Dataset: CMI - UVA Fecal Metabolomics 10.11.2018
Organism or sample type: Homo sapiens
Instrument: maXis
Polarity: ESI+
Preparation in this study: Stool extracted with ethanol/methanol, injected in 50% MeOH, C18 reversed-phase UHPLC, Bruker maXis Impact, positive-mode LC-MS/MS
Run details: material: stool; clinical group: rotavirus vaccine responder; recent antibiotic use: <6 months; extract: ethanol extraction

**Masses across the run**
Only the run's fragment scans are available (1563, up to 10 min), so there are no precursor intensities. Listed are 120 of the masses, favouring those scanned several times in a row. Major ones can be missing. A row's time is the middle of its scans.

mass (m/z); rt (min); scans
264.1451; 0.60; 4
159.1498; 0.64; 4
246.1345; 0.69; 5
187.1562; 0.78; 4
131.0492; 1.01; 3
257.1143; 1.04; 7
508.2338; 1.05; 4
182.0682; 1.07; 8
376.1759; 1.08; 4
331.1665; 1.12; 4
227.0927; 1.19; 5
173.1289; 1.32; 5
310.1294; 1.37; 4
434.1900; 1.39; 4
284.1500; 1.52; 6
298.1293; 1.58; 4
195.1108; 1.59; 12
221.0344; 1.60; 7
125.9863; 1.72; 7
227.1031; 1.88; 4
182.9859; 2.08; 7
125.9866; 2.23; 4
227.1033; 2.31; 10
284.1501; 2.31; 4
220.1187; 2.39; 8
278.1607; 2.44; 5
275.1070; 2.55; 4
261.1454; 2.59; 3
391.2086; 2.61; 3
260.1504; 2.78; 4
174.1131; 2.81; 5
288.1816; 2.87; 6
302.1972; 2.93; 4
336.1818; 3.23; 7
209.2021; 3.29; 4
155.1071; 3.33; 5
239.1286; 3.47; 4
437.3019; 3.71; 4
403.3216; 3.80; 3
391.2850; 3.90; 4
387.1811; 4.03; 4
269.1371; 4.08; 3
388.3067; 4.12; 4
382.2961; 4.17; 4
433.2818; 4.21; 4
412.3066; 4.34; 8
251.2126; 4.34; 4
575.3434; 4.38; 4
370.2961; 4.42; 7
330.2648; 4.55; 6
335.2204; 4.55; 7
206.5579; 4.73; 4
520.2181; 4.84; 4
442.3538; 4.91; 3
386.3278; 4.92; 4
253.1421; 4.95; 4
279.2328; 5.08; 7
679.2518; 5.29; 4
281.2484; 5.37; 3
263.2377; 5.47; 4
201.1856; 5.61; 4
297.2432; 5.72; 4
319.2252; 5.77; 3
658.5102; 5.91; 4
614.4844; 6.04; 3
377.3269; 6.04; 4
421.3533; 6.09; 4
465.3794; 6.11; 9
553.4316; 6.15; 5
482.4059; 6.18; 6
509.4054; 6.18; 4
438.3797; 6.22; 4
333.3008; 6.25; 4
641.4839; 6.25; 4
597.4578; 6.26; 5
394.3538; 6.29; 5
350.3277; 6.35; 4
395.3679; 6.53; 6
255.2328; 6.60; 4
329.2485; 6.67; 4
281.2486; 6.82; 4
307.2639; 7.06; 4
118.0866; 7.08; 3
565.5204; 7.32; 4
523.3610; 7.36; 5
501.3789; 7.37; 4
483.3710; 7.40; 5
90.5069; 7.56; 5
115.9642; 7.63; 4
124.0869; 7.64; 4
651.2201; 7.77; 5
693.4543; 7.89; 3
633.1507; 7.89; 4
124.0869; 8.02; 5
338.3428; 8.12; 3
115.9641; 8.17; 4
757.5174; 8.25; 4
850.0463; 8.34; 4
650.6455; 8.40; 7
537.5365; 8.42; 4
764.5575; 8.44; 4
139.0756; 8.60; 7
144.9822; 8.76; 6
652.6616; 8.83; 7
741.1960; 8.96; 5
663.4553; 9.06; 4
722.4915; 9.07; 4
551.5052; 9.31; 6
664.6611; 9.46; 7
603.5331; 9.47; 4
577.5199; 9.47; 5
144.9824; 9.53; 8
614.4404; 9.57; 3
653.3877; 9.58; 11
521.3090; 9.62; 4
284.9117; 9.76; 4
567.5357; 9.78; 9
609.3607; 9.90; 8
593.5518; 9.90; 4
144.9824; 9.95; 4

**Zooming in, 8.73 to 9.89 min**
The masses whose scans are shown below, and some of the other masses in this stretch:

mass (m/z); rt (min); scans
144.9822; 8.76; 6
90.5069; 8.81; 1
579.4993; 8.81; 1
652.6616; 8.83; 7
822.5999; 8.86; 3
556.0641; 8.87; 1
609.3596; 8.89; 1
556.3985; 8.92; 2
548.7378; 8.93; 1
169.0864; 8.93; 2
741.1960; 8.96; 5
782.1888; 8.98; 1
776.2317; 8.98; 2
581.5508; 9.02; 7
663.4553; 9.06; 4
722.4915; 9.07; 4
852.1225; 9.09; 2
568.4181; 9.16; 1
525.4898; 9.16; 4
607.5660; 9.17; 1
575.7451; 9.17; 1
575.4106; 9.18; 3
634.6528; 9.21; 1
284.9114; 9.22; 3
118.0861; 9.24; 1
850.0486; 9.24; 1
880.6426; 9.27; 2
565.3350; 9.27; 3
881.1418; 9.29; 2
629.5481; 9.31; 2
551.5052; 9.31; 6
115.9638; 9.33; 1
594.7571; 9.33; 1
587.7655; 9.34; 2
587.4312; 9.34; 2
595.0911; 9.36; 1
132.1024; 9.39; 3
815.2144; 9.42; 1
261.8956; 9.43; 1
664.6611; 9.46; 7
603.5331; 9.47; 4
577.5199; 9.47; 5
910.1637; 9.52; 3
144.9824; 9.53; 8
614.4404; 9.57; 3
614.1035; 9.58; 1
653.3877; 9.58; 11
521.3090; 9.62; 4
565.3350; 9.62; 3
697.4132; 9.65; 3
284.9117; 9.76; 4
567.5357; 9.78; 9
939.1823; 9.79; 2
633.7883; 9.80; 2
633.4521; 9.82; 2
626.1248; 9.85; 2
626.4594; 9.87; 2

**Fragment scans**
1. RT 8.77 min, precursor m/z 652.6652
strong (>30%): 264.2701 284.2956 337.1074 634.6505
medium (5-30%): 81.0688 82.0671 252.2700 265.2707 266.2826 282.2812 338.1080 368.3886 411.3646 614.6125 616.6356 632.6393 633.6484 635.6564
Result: A weak lead: Cer 42:0;O2, C42H85NO3, [M+H]+.

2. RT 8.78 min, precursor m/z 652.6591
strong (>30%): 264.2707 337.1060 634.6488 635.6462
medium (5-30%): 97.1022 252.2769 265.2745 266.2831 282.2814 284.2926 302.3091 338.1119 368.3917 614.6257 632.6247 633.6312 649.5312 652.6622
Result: The ion is C42H86NO3+. A better scan would help confirm this.

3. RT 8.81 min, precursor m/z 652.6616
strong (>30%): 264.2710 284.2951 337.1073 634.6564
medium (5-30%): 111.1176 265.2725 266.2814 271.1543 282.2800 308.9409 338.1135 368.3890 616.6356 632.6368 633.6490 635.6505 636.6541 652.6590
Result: The ion is C42H86NO3+.

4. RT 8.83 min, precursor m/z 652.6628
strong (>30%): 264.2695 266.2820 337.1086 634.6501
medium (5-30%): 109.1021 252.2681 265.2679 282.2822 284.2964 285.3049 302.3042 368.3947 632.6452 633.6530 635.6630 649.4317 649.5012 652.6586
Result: A weak lead: Cer 42:0;O2, C42H85NO3, [M+H]+.

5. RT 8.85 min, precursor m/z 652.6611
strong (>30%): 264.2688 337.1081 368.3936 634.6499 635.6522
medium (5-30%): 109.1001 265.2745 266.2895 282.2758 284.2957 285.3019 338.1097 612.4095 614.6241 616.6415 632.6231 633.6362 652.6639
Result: Probably Cer 42:0;O2, C42H85NO3, as [M+H]+.

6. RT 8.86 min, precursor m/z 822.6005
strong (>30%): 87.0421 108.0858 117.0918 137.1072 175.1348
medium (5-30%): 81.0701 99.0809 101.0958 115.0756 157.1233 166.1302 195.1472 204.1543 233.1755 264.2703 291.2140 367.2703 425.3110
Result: By mass alone: 137.1072 C8H13N2+, 117.0918 C6H13O2+, 115.0756 C6H11O2+, 99.0809 C6H11O+, 81.0701 C6H9+. Formula: undetermined. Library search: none.

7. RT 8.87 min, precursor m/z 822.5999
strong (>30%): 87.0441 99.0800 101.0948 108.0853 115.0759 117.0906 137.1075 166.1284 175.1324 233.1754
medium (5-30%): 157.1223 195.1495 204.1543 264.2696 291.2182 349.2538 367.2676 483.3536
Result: By mass alone: 157.1223 C9H17O2+, 137.1075 C8H13N2+, 115.0759 C6H11O2+, 87.0441 C4H7O2+. Formula: undetermined. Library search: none.

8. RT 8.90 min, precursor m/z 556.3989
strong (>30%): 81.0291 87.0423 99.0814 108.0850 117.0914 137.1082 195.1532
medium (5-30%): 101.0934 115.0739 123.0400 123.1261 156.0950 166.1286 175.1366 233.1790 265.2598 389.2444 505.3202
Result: By mass alone: 137.1082 C8H13N2+, 117.0914 C6H13O2+. Formula: undetermined. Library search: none.

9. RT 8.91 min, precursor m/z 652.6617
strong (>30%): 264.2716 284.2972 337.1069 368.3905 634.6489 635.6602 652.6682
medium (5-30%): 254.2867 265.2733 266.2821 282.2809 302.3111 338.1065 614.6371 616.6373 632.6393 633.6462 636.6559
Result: Losses from the precursor: H2O to 634.6489. Formula: undetermined. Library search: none.

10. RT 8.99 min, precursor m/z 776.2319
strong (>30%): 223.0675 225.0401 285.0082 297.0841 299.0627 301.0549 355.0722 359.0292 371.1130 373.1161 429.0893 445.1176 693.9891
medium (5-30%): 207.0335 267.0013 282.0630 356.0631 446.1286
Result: Likely siloxane background ion. A better scan would help confirm this. Estimated probability 0.93.

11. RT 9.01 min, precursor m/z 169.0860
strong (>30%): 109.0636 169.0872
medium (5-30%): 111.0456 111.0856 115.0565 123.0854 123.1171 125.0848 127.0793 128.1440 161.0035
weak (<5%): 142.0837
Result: The ion is C9H13O3+. A better scan would help confirm this.

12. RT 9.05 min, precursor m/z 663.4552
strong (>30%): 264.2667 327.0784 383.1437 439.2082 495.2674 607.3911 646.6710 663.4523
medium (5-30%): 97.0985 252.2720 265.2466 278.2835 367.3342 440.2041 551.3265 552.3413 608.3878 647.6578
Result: [M+H]+ of C42H63O4P; a weak lead is Tris(2,4-di-tert-butylphenyl)phosphate, CC(C)(C)c1ccc(OP(=O)(Oc2ccc(C(C)(C)C)cc2C(C)(C)C)Oc2ccc(C(C)(C)C)cc2C(C)(C)C)c(C(C)(C)C)c1 or something close to it.

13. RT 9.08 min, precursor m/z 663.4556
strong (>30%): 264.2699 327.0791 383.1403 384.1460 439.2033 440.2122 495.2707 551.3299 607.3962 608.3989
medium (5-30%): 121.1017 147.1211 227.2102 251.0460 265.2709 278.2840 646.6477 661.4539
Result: Tentatively Tris(2,4-di-tert-butylphenyl)phosphate, CC(C)(C)c1ccc(OP(=O)(Oc2ccc(C(C)(C)C)cc2C(C)(C)C)Oc2ccc(C(C)(C)C)cc2C(C)(C)C)c(C(C)(C)C)c1 (C42H63O4P, [M+H]+). Estimated probability 0.70. Class: Organic phosphoric acids and derivatives.
Annotated peaks: 121.1017 C9H13+; 327.0791 C18H16O4P+; 383.1403 C22H24O4P+; 439.2033 C26H32O4P+; 440.2122 C26H33O4P+•; 551.3299 C34H48O4P+; 608.3989 C38H57O4P+•
Candidates for C42H63O4P [M+H]+, with the chance of each: Tris(2,4-di-tert-butylphenyl)phosphate, CC(C)(C)c1ccc(OP(=O)(Oc2ccc(C(C)(C)C)cc2C(C)(C)C)Oc2ccc(C(C)(C)C)cc2C(C)(C)C)c(C(C)(C)C)c1: 0.70; not listed: 0.30

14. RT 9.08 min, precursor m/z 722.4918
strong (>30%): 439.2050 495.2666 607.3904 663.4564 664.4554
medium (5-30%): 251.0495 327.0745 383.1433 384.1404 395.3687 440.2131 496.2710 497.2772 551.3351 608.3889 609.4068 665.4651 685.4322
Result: Best ion formula, uncertain: C44H69NO5P+. Estimated probability 0.58.
Annotated peaks: 395.3687 C29H47+; 439.2050 C26H32O4P+; 440.2131 C26H33O4P+•; 495.2666 C30H40O4P+; 607.3904 C38H56O4P+; 608.3889 C37H55NO4P+; 609.4068 C38H58O4P+; 663.4564 C42H64O4P+ (loss of C2H5NO)

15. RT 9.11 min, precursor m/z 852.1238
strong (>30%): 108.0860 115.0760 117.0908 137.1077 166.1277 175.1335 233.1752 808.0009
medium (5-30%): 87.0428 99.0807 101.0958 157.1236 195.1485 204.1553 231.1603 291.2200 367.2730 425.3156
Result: By mass alone: 137.1077 C8H13N2+, 115.0760 C6H11O2+, 99.0807 C6H11O+. Formula: undetermined. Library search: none.

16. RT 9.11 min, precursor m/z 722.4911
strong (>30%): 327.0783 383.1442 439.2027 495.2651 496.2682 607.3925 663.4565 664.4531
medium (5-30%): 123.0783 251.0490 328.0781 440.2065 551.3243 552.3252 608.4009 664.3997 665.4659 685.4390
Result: Best ion formula, uncertain: C44H69NO5P+. Estimated probability 0.58.
Annotated peaks: 327.0783 C18H16O4P+; 439.2027 C26H32O4P+; 495.2651 C30H40O4P+; 552.3252 C33H47NO4P+; 607.3925 C38H56O4P+; 663.4565 C42H64O4P+ (loss of C2H5NO)

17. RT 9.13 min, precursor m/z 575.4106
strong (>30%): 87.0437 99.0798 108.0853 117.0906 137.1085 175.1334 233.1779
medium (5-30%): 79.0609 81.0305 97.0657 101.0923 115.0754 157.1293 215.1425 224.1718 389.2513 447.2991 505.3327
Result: By mass alone: 115.0754 C6H11O2+, 87.0437 C4H7O2+. Formula: undetermined. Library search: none.

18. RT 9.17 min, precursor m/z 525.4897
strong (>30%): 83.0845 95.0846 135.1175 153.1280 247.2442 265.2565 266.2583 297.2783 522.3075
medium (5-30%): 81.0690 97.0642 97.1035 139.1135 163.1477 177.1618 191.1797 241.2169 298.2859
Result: Best ion formula, uncertain: C33H65O4+. A better scan would help confirm this.

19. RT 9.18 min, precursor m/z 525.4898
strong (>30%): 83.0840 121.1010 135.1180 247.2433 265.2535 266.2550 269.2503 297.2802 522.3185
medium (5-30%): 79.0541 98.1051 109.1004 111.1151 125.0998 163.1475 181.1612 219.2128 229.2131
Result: Best ion formula, uncertain: C33H65O4+. A better scan would help confirm this.

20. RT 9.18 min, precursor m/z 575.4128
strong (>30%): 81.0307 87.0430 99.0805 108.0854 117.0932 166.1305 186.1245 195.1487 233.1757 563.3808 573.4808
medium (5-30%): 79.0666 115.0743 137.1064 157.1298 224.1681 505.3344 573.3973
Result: By mass alone: 99.0805 C6H11O+. Formula: undetermined. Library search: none.

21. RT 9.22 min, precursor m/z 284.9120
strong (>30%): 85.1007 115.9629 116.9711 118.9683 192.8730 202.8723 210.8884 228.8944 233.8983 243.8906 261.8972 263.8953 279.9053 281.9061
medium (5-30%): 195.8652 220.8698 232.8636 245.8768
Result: Likely inorganic or metal-containing ion. Estimated probability 0.65.

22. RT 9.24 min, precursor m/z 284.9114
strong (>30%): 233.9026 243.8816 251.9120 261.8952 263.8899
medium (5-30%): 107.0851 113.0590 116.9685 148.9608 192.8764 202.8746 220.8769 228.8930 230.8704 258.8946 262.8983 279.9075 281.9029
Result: Likely inorganic or metal-containing ion. Estimated probability 0.65.

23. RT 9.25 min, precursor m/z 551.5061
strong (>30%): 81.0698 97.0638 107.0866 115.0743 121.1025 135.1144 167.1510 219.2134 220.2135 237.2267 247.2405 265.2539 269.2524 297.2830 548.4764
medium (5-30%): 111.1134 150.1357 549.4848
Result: Best ion formula, uncertain: C35H67O4+. A better scan would help confirm this. Some main peaks are unassigned, so the spectrum may be mixed.

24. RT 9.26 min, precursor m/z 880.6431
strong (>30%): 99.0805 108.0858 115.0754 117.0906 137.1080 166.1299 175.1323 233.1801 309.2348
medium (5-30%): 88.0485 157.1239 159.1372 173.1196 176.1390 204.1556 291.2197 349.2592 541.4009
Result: By mass alone: 137.1080 C8H13N2+, 115.0754 C6H11O2+, 99.0805 C6H11O+. Formula: undetermined. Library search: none.

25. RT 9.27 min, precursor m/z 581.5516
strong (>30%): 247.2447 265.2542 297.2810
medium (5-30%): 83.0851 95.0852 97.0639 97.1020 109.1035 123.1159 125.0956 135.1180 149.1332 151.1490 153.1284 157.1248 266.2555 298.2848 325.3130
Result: Best ion formula, uncertain: C37H73O4+. A better scan would help confirm this.

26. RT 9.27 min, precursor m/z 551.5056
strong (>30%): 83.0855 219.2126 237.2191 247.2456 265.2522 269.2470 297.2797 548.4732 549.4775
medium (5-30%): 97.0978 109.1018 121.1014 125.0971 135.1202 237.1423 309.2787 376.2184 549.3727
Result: Best ion formula, uncertain: C35H67O4+.

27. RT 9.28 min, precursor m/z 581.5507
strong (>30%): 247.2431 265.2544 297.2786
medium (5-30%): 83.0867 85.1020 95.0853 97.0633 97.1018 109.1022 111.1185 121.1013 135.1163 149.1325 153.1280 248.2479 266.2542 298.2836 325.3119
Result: The ion is C37H73O4+. Estimated probability 0.94. Class: Fatty Acyls.
Annotated peaks: 85.1020 C6H13+; 95.0853 C7H11+; 97.1018 C7H13+; 109.1022 C8H13+; 121.1013 C9H13+; 135.1163 C10H15+; 149.1325 C11H17+; 153.1280 C10H17O+; 247.2431 C18H31+; 297.2786 C19H37O2+; 325.3119 C21H41O2+

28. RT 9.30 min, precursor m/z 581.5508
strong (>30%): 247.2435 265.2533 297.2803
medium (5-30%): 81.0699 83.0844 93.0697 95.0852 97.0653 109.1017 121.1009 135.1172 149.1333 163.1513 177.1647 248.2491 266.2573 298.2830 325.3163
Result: The ion is C37H73O4+. Estimated probability 0.94. Class: Fatty Acyls.
Annotated peaks: 81.0699 C6H9+; 93.0697 C7H9+; 95.0852 C7H11+; 97.0653 C6H9O+; 109.1017 C8H13+; 121.1009 C9H13+; 135.1172 C10H15+; 149.1333 C11H17+; 177.1647 C13H21+; 265.2533 C18H33O+; 297.2803 C19H37O2+

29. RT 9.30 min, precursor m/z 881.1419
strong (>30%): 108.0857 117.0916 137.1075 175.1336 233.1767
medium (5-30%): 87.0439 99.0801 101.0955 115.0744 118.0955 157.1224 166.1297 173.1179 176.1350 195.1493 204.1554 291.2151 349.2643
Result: By mass alone: 173.1179 C9H17O3+, 157.1224 C9H17O2+, 137.1075 C8H13N2+, 117.0916 C6H13O2+, 87.0439 C4H7O2+. Formula: undetermined. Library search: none.

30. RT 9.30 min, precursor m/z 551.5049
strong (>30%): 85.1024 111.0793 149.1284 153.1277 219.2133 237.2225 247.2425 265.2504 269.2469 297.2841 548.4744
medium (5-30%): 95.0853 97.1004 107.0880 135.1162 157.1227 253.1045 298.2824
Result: Best ion formula, uncertain: C35H67O4+.

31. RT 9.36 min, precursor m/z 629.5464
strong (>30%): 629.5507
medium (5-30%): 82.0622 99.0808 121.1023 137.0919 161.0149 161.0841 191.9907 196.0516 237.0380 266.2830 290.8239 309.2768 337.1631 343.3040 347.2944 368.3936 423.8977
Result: Best ion formula, uncertain: C39H74NaO4+. This ion alone may not settle the call.

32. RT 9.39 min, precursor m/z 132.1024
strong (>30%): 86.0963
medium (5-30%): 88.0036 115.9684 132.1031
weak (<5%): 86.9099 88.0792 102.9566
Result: Ion C6H14NO2+, likely [M+H]+ of C6H13NO2; structure open. Estimated probability 0.96. Class: Carboxylic acids and derivatives.
Annotated peaks: 86.0963 C5H12N+ (loss of CH2O2); 132.1031 C6H14NO2+ (precursor)
Candidates for C6H13NO2 [M+H]+, with the chance of each: Leucine, CC(C)CC(N)C(=O)O: 0.13; Isoleucine, CCC(C)C(N)C(=O)O: 0.06; Norleucine, CCCCC(N)C(=O)O: 0.04; not listed: 0.77

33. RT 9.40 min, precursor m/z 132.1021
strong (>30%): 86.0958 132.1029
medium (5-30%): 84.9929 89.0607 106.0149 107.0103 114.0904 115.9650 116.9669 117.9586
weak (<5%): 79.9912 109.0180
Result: Ion C6H14NO2+, likely [M+H]+ of C6H13NO2; structure open. Estimated probability 0.95. Class: Carboxylic acids and derivatives.
Annotated peaks: 86.0958 C5H12N+ (loss of CH2O2); 89.0607 C4H9O2+ (loss of C2H5N); 132.1029 C6H14NO2+ (precursor)
Candidates for C6H13NO2 [M+H]+, with the chance of each: Leucine, CC(C)CC(N)C(=O)O: 0.50; Isoleucine, CCC(C)C(N)C(=O)O: 0.07; not listed: 0.43

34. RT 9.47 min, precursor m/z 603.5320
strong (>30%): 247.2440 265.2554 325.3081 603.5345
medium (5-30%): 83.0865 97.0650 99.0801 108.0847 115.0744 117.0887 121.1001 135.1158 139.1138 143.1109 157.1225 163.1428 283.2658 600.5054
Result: By mass alone: 157.1225 C9H17O2+, 97.0650 C6H9O+. Formula: undetermined. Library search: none.

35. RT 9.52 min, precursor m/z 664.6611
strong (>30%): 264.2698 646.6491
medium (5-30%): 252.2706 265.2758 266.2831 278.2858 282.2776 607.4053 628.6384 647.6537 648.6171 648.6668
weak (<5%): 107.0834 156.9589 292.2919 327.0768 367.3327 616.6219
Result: Lipid: Cer 18:1;O2/25:0 (C43H85NO3, [M+H]+).
Annotated peaks: 264.2698 C18H34N+; 278.2858 C19H36N+; 628.6384 C43H82NO+ (loss of 2 H2O); 646.6491 C43H84NO2+ (loss of H2O)

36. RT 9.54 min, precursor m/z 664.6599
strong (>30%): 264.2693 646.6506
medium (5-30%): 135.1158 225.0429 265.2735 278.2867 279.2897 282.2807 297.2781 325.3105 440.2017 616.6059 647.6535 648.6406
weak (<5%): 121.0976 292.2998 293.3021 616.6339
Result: ceramide; Cer 18:1;O2/25:0; C43H85NO3; [M+H]+.
Annotated peaks: 264.2693 C18H34N+; 282.2807 C18H36NO+; 292.2998 C20H38N+; 297.2781 C19H37O2+; 325.3105 C21H41O2+; 616.6059 C41H78NO2+; 646.6506 C43H84NO2+ (loss of H2O)

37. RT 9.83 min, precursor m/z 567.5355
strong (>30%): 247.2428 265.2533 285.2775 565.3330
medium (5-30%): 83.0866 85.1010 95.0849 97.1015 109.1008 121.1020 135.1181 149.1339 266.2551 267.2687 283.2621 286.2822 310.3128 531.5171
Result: The ion is C36H71O4+. Estimated probability 0.98. Class: Fatty Acyls.
Annotated peaks: 83.0866 C6H11+; 85.1010 C6H13+; 95.0849 C7H11+; 97.1015 C7H13+; 109.1008 C8H13+; 121.1020 C9H13+; 247.2428 C18H31+; 265.2533 C18H33O+; 267.2687 C18H35O+

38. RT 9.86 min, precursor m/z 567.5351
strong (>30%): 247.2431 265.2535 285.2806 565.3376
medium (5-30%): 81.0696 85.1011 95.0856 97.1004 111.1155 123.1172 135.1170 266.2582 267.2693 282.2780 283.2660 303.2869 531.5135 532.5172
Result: The ion is C36H71O4+. Estimated probability 0.98. Class: Fatty Acyls.
Annotated peaks: 81.0696 C6H9+; 85.1011 C6H13+; 95.0856 C7H11+; 97.1004 C7H13+; 123.1172 C9H15+; 135.1170 C10H15+; 247.2431 C18H31+; 265.2535 C18H33O+; 267.2693 C18H35O+; 531.5135 C36H67O2+ (loss of 2 H2O)

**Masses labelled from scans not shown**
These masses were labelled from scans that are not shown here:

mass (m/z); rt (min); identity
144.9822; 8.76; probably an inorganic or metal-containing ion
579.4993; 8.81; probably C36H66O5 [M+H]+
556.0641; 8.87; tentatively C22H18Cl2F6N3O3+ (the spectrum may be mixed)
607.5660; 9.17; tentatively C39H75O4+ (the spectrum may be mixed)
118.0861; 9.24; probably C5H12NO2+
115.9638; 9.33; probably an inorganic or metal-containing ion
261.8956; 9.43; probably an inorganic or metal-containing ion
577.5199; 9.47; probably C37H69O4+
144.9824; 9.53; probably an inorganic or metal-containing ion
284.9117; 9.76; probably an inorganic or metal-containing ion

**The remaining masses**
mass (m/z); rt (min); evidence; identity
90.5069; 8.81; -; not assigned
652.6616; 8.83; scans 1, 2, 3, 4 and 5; likely Cer 42:0;O2, C42H85NO3 [M+H]+
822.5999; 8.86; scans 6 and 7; not assigned
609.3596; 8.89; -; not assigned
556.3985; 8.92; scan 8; not assigned
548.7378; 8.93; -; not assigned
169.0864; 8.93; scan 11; probably C9H13O3+
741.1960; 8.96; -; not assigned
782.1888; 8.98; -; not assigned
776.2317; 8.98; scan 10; probably a siloxane background ion
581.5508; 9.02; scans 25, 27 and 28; tentatively C37H73O4+
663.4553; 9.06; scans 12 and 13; tentatively Tris(2,4-di-tert-butylphenyl)phosphate or an isomer, C42H63O4P [M+H]+, usually a lab contaminant
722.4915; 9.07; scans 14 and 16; tentatively C44H69NO5P+
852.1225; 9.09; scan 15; not assigned
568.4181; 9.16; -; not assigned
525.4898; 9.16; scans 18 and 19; tentatively C33H65O4+
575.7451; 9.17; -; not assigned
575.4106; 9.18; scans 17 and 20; not assigned
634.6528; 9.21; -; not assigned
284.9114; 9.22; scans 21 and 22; probably an inorganic or metal-containing ion
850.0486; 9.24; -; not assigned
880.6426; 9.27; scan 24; not assigned
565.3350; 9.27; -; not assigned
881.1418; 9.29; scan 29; not assigned
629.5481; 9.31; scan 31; tentatively C39H74NaO4+
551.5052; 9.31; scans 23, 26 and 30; tentatively C35H67O4+ (the spectrum may be mixed)
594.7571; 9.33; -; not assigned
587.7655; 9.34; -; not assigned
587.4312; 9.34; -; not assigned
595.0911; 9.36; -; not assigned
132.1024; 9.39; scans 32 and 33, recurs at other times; probably C6H13NO2 [M+H]+ (perhaps background, or a peak's tail)
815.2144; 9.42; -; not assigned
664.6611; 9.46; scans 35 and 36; Cer 18:1;O2/25:0, C43H85NO3 [M+H]+
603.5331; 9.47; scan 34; not assigned
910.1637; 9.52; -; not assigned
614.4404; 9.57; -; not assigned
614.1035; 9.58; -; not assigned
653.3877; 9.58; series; probably a PEG-type polymer or detergent, one of a series with steps of C2H4O
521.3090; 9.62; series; probably a PEG-type polymer or detergent, one of a series with steps of C2H4O
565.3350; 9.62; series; probably a PEG-type polymer or detergent, one of a series with steps of C2H4O
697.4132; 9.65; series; probably a PEG-type polymer or detergent, one of a series with steps of C2H4O
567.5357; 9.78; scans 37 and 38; C36H71O4+
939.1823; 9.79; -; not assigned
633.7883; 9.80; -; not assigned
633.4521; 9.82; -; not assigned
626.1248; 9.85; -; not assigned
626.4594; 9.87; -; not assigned